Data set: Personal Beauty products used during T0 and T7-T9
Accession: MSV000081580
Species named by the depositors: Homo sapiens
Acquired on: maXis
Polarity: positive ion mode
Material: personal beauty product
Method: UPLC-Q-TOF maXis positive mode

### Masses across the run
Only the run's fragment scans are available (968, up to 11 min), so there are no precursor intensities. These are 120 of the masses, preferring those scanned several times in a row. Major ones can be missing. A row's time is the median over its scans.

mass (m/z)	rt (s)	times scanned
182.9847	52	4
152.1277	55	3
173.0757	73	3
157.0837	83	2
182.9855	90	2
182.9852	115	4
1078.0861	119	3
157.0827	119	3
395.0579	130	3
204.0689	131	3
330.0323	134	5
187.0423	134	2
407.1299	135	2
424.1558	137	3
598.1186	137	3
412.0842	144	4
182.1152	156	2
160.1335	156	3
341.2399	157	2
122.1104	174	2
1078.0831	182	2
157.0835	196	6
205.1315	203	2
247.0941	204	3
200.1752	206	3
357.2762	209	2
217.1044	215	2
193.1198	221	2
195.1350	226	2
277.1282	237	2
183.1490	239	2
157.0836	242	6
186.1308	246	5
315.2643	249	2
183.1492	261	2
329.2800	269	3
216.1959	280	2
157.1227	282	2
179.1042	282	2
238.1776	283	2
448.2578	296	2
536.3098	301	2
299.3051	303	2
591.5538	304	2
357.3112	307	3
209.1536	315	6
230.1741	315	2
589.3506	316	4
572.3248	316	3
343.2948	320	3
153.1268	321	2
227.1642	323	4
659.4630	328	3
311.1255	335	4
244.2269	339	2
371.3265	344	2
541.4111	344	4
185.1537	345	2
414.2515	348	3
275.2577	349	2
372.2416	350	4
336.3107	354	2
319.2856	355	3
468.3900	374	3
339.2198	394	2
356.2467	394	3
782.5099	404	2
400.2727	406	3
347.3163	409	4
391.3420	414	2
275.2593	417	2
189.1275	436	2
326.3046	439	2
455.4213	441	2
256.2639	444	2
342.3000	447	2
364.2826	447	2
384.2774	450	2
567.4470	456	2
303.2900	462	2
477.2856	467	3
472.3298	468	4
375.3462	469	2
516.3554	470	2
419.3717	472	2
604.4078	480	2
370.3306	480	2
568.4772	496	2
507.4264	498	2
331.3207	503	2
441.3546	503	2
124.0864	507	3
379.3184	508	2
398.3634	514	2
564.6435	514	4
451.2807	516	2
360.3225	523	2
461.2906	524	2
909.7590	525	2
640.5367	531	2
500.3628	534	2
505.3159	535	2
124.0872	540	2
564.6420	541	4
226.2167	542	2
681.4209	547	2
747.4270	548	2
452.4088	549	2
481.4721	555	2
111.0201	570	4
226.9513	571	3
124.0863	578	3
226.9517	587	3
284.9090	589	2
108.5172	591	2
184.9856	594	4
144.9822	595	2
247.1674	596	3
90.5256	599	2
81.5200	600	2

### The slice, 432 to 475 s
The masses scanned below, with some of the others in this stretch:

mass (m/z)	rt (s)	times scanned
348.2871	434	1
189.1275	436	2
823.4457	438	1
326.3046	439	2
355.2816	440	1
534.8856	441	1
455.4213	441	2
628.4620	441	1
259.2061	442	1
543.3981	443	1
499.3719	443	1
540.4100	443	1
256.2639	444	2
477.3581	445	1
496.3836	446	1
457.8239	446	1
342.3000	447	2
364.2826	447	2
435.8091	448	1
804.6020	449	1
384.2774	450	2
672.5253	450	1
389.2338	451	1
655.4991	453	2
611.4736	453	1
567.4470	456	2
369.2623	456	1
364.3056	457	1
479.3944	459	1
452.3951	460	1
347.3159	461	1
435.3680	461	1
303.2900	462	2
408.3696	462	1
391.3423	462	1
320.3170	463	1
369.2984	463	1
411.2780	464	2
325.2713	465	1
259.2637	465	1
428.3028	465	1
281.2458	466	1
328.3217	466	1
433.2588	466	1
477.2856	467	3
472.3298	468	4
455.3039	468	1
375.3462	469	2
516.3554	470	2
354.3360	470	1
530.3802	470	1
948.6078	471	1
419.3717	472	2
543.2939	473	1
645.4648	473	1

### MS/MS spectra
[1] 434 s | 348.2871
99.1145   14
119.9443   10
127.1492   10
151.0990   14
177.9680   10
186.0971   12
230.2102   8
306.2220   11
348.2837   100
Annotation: The ion is C20H39NNaO2+. This ion alone may not settle the call.

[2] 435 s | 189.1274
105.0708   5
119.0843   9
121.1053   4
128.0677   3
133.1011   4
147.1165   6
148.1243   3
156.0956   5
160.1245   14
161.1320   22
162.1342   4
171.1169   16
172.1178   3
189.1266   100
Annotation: The ion is C13H17O+.
Peak assignments:
  105.0708 C8H9+ (loss of C5H8O)
  119.0843 C9H11+ (loss of C4H6O)
  133.1011 C10H13+ (loss of C3H4O)
  147.1165 C11H15+ (loss of C2H2O)
  161.1320 C12H17+ (loss of CO)
  171.1169 C13H15+ (loss of H2O)
  189.1266 precursor
Possible structures for C13H16O [M+H]+ (probability):
  8-methyl-9-methylidenetricyclo[3.3.3.01,5]undec-7-en-2-one, C=C1CCC23CC=C(C)C12C(=O)CC3, p=0.20
  CC12CCC=C3CCC=C(C=O)C1C32, p=0.11
  8,11-dimethyltricyclo[5.2.2.01,5]undeca-3,10-dien-9-one, CC1=CC23CC=CC2CC1C(C)C3=O, p=0.07
  other, p=0.62

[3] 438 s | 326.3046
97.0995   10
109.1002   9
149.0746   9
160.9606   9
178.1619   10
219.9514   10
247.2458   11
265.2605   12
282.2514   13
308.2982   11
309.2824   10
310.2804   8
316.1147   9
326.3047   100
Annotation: The ion is C20H40NO2+.

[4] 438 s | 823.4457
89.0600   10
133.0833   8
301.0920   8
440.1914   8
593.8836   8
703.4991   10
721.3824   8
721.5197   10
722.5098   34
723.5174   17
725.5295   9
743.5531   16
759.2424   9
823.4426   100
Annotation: By mass alone: 89.0600 C4H9O2+. Often a marker: 89.0600 (polyethylene glycol unit); isomers are possible. No confident formula. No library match.

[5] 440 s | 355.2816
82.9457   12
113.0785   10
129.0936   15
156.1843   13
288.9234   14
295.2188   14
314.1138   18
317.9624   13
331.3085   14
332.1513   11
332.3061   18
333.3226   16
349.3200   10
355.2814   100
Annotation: Best ion formula, uncertain: C21H39O4+. A better scan would help confirm this. Much of the strong signal is not assigned to this ion.

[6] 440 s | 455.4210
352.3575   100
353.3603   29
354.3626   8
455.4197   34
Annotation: Candidate ion formulas, none certain: C27H55N2O3+, score 0.13. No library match.

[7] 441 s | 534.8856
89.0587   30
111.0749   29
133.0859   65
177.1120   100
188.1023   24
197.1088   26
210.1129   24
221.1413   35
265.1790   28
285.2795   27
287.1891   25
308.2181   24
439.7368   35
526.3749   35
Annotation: By mass alone: 89.0587 C4H9O2+. Often a marker: 89.0587 (polyethylene glycol unit); isomers are possible. No confident formula. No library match.

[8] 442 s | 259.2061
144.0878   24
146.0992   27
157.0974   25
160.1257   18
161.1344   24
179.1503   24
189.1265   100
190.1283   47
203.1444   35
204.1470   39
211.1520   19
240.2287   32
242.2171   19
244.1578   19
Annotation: Best ion formula, uncertain: C18H27O+. Much of the strong signal is not assigned to this ion.

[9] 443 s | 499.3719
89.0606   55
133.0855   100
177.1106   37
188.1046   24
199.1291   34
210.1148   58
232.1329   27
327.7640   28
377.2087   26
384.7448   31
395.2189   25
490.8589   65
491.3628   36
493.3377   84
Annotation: Best ion formula, uncertain: C30H52NaO4+. This ion alone may not settle the call. Much of the strong signal is not assigned to this ion.

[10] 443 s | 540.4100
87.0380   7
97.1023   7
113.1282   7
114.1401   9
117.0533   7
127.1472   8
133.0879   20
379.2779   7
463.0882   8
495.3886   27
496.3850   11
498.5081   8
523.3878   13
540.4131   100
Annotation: Neutral losses: CH3NO to 495.3886. By mass alone: 127.1472 C9H19+, 117.0533 C5H9O3+, 97.1023 C7H13+. No confident formula. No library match.

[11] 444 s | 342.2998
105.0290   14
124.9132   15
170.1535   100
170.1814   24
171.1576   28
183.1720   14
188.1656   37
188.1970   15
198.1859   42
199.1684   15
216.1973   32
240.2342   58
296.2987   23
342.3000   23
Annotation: The ion is C20H40NO3+.

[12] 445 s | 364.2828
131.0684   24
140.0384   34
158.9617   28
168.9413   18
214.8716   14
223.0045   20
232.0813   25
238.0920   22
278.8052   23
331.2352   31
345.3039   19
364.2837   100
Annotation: The ion is C20H39NNaO3+. This ion alone may not settle the call. Much of the strong signal is not assigned to this ion.

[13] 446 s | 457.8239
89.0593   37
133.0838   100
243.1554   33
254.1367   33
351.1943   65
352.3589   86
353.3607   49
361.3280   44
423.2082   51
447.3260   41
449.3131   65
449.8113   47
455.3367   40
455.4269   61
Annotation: By mass alone: 89.0593 C4H9O2+. Often a marker: 89.0593 (polyethylene glycol unit); isomers are possible. No confident formula. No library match.

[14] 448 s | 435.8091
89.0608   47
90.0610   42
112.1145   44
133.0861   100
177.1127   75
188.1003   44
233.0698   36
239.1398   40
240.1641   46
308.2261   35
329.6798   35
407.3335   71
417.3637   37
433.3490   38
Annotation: By mass alone: 89.0608 C4H9O2+. Often a marker: 89.0608 (polyethylene glycol unit); isomers are possible. No confident formula. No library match.

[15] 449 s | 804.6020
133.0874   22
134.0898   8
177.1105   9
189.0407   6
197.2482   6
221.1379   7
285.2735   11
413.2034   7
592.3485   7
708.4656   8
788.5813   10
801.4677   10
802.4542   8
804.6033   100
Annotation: No confident formula. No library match.

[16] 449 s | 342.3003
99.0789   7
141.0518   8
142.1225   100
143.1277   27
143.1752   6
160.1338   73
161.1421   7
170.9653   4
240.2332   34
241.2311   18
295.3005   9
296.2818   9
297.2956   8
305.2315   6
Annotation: The ion is C20H40NO3+.
Peak assignments:
  99.0789 C6H11O+
  142.1225 C8H16NO+
  160.1338 C8H18NO2+
  240.2332 C15H30NO+
Possible structures for C20H39NO3 [M+H]+ (probability):
  8-(dodecanoylamino)octanoic acid, CCCCCCCCCCCC(=O)NCCCCCCCC(=O)O, p=0.30
  3-[(dodecanoylamino)methyl]-5-methylhexanoic acid, CCCCCCCCCCCC(=O)NCC(CC(=O)O)CC(C)C, p=0.05
  other, p=0.65

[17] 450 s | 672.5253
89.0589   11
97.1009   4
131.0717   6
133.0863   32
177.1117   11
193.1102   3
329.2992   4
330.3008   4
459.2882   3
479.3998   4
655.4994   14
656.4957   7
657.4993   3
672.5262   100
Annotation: Best ion formula, uncertain: C34H74NO11+.
Peak assignments:
  89.0589 C4H9O2+
  97.1009 C7H13+
  133.0863 C6H13O3+
  177.1117 C8H17O4+
  330.3008 C19H40NO3+
  655.4994 C34H71O11+ (loss of NH3)
  656.4957 C33H70NO11+ (loss of CH4)
  672.5262 precursor

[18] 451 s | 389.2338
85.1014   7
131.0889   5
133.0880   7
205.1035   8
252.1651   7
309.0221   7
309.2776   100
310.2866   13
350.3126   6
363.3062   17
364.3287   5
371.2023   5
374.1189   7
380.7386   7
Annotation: Neutral losses: SO3 to 309.2776. By mass alone: 85.1014 C6H13+. No confident formula. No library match.

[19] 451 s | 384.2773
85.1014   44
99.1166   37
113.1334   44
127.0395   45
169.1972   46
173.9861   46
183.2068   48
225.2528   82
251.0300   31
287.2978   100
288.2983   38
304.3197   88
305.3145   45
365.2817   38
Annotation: Neutral losses: SO3 to 304.3197. By mass alone: 113.1334 C8H17+, 99.1166 C7H15+, 85.1014 C6H13+. No confident formula. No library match.

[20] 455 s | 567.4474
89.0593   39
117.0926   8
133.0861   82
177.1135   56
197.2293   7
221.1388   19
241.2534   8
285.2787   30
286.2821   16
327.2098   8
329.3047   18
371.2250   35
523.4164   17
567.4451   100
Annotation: Ion C30H63O9+, likely [M+H]+ of C30H62O9; structure open.
Peak assignments:
  89.0593 C4H9O2+
  133.0861 C6H13O3+
  177.1135 C8H17O4+
  221.1388 C10H21O5+
  241.2534 C16H33O+
  285.2787 C18H37O2+
  329.3047 C20H41O3+
  371.2250 C16H35O9+
  523.4164 C28H59O8+ (loss of C2H4O)
  567.4451 precursor
Possible structures for C30H62O9 [M+H]+ (probability):
  CCCCCCCCCCCCCCOCCOCCOCCOCCOCCOCCOCCOCCO, p=0.49
  other, p=0.51

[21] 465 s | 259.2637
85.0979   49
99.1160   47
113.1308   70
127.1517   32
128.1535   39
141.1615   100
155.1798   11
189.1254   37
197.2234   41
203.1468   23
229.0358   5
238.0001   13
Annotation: Best ion formula, uncertain: C16H35O2+. A better scan would help confirm this. Much of the strong signal is not assigned to this ion.

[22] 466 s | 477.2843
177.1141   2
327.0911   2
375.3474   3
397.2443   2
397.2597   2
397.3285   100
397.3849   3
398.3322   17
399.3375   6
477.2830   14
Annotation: Ion C22H46NaO7S+, likely [M+Na]+ of C22H46O7S; structure open. Class: Organic sulfuric acids and derivatives.
Peak assignments:
  397.3285 C22H46NaO4+ (loss of SO3)
  477.2830 precursor
Possible structures for C22H46O7S [M+Na]+ (probability):
  2-[2-(2-hexadecoxyethoxy)ethoxy]ethyl hydrogen sulfate, CCCCCCCCCCCCCCCCOCCOCCOCCOS(=O)(=O)O, p=0.52
  other, p=0.48

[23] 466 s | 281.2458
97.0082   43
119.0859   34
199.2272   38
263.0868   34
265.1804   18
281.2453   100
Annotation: Best ion formula, uncertain: C18H33O2+. A better scan would help confirm this.

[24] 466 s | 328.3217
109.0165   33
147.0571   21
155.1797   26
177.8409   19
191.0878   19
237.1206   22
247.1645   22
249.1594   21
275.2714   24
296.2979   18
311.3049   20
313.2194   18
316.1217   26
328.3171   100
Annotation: By mass alone: 155.1797 C11H23+. No confident formula. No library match.

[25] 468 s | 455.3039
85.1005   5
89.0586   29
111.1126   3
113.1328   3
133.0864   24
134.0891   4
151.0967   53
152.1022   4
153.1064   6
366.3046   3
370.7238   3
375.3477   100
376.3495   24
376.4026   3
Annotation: Elutes with scan 22, and the two masses fit one molecule, C22H46O7S, as [M+Na]+ there and [M+H]+ here. That would make the ion C22H47O7S+.
Peak assignments:
  85.1005 C6H13+
  89.0586 C4H9O2+
  133.0864 C6H13O3+
  151.0967 C6H15O4+
  375.3477 C22H47O4+ (loss of SO3)
Possible structures for C22H46O7S [M+H]+ (probability):
  2-[2-(2-hexadecoxyethoxy)ethoxy]ethyl hydrogen sulfate, CCCCCCCCCCCCCCCCOCCOCCOCCOS(=O)(=O)O, p=0.46
  other, p=0.54

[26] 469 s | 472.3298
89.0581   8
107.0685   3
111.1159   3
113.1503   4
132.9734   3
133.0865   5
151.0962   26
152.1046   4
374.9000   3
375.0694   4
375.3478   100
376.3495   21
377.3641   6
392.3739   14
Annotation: Appears at about the same time as scan 22, and the two masses fit one molecule, C22H46O7S, as [M+Na]+ there and [M+NH4]+ here. So this ion is probably C22H50NO7S+.
Peak assignments:
  133.0865 C6H13O3+
  151.0962 C6H15O4+
  375.3478 C22H47O4+ (loss of H3NO3S)

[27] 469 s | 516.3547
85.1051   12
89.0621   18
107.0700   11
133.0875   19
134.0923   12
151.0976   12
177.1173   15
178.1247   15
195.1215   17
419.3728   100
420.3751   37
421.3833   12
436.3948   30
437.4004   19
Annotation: [M+NH4]+ of C24H50O8S; a weak lead is CCCCCCCCCCCCCCCCOCCOCCOCCOCCOS(=O)(=O)O or something close to it. Class: Organic sulfuric acids and derivatives. A better scan would help confirm this.
Peak assignments:
  107.0700 C4H11O3+
  151.0976 C6H15O4+
  178.1247 C8H20NOS+
  419.3728 C24H51O5+ (loss of H3NO3S)

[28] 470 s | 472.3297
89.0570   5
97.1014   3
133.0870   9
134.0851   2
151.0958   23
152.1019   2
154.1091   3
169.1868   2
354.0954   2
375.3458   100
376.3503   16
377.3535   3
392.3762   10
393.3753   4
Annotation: Comes out with scan 22, and the two masses fit one molecule, C22H46O7S, as [M+Na]+ there and [M+NH4]+ here. So this ion is probably C22H50NO7S+.
Peak assignments:
  133.0870 C6H13O3+
  151.0958 C6H15O4+
  375.3458 C22H47O4+ (loss of H3NO3S)

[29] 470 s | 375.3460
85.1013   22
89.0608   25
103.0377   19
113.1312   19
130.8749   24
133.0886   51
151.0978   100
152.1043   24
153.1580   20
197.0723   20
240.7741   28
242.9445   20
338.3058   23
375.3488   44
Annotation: Best ion formula, uncertain: C22H47O4+. Much of the strong signal is not assigned to this ion.

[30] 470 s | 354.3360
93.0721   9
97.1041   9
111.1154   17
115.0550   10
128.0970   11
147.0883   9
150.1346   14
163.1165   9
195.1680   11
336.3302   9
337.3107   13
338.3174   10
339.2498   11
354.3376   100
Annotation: Best ion formula, uncertain: C22H44NO2+.

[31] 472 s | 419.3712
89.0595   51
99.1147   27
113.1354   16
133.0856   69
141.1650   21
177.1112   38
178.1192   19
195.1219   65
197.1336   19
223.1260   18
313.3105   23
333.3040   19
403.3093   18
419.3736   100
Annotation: Best ion formula, uncertain: C24H51O5+.
Peak assignments:
  141.1650 C10H21+
  195.1219 C8H19O5+
  313.3105 C20H41O2+
  419.3736 precursor
Possible structures for C24H50O5 [M+H]+ (probability):
  2-[2-[2-(2-hexadecoxyethoxy)ethoxy]ethoxy]ethanol, CCCCCCCCCCCCCCCCOCCOCCOCCOCCO, p=0.38
  other, p=0.62

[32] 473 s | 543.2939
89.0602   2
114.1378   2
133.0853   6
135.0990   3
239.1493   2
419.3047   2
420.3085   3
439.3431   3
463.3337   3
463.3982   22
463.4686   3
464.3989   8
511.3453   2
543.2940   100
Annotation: Elutes with scan 27, and together they fit one molecule, C24H50O8S, as [M+NH4]+ there and [M+2Na-H]+ here. Going by this scan only: Neutral losses: SO3 to 463.3337. By mass alone: 89.0602 C4H9O2+. No confident formula. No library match.

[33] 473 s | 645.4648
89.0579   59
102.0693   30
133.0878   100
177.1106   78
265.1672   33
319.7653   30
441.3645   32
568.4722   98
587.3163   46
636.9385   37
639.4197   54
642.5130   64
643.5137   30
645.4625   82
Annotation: No confident formula. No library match.

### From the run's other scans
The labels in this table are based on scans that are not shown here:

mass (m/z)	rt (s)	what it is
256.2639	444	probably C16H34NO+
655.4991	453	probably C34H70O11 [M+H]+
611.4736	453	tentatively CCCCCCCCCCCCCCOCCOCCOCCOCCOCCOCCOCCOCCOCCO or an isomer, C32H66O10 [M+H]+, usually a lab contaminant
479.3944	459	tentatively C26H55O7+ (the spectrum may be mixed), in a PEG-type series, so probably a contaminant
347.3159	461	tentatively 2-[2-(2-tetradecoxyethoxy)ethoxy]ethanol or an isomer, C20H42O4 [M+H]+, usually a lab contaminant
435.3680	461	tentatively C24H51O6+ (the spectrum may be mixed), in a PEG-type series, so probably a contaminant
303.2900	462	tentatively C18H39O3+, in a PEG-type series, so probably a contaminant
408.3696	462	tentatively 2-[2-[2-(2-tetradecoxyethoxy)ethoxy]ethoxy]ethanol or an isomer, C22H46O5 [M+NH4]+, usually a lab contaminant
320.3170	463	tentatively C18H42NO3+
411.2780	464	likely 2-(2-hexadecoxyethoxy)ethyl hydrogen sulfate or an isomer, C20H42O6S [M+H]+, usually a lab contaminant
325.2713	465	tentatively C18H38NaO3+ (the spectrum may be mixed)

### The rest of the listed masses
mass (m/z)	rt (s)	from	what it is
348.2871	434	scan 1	probably C20H39NNaO2+
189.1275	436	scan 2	C13H17O+
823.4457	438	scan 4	unknown
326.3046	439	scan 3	probably C20H40NO2+
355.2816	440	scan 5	tentatively C21H39O4+ (the spectrum may be mixed)
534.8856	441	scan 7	unknown
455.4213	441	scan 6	unknown
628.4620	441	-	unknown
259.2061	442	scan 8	tentatively C18H27O+ (the spectrum may be mixed)
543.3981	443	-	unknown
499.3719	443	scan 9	tentatively C30H52NaO4+ (the spectrum may be mixed)
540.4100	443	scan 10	unknown
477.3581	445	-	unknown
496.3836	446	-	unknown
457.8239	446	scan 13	unknown
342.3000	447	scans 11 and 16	probably C20H40NO3+
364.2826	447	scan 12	probably C20H39NNaO3+ (the spectrum may be mixed)
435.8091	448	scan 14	unknown
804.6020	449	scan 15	unknown
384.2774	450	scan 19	unknown
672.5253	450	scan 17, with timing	probably [M+NH4]+ of the molecule that gives 655.4991 (C34H70O11)
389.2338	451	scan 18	unknown
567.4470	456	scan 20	probably C30H62O9 [M+H]+
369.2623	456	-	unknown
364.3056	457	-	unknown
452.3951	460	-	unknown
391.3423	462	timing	probably [M+H]+ of the molecule that gives 408.3696 (C22H46O5), usually a lab contaminant
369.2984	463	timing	probably [M+Na]+ of the molecule that gives 347.3159 (tentatively 2-[2-(2-tetradecoxyethoxy)ethoxy]ethanol or an isomer), usually a lab contaminant
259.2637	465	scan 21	tentatively C16H35O2+ (the spectrum may be mixed), in a PEG-type series, so probably a contaminant
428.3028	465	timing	probably [M+NH4]+ of the molecule that gives 411.2780 (likely 2-(2-hexadecoxyethoxy)ethyl hydrogen sulfate or an isomer), usually a lab contaminant
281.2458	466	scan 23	tentatively C18H33O2+
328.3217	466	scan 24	unknown
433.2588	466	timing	probably [M+Na]+ of the molecule that gives 411.2780 (likely 2-(2-hexadecoxyethoxy)ethyl hydrogen sulfate or an isomer), usually a lab contaminant
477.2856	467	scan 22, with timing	probably [M+Na]+ of the molecule that gives 455.3039 (C22H46O7S)
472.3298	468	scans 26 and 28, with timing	probably [M+NH4]+ of the molecule that gives 455.3039 (C22H46O7S)
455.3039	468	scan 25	probably C22H46O7S [M+H]+
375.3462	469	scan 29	tentatively C22H47O4+ (the spectrum may be mixed)
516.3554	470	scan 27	tentatively CCCCCCCCCCCCCCCCOCCOCCOCCOCCOS(=O)(=O)O or an isomer, C24H50O8S [M+NH4]+, usually a lab contaminant
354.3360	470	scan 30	tentatively C22H44NO2+
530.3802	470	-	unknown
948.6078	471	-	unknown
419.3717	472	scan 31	tentatively C24H51O5+
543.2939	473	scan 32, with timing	probably [M+2Na-H]+ of the molecule that gives 516.3554 (tentatively CCCCCCCCCCCCCCCCOCCOCCOCCOCCOS(=O)(=O)O or an isomer), usually a lab contaminant
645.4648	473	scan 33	unknown

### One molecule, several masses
- At 453 s, 2 masses probably come from one molecule, C34H70O11: 655.4991 [M+H]+ and 672.5253 [M+NH4]+.
- At 461 s, 2 masses probably come from one molecule, tentatively 2-[2-(2-tetradecoxyethoxy)ethoxy]ethanol or an isomer (C20H42O4), usually a lab contaminant: 347.3159 [M+H]+ and 369.2984 [M+Na]+.
- At 462 s, 2 masses probably come from one molecule, tentatively 2-[2-[2-(2-tetradecoxyethoxy)ethoxy]ethoxy]ethanol or an isomer (C22H46O5), usually a lab contaminant: 408.3696 [M+NH4]+ and 391.3423 [M+H]+.
- At 464 s, 3 masses probably come from one molecule, likely 2-(2-hexadecoxyethoxy)ethyl hydrogen sulfate or an isomer (C20H42O6S), usually a lab contaminant: 411.2780 [M+H]+, 433.2588 [M+Na]+ and 428.3028 [M+NH4]+.
- At 468 s, 3 masses probably come from one molecule, C22H46O7S: 455.3039 [M+H]+, 477.2856 [M+Na]+ and 472.3298 [M+NH4]+.
- At 470 s, 2 masses probably come from one molecule, tentatively CCCCCCCCCCCCCCCCOCCOCCOCCOCCOS(=O)(=O)O or an isomer (C24H50O8S), usually a lab contaminant: 516.3554 [M+NH4]+ and 543.2939 [M+2Na-H]+.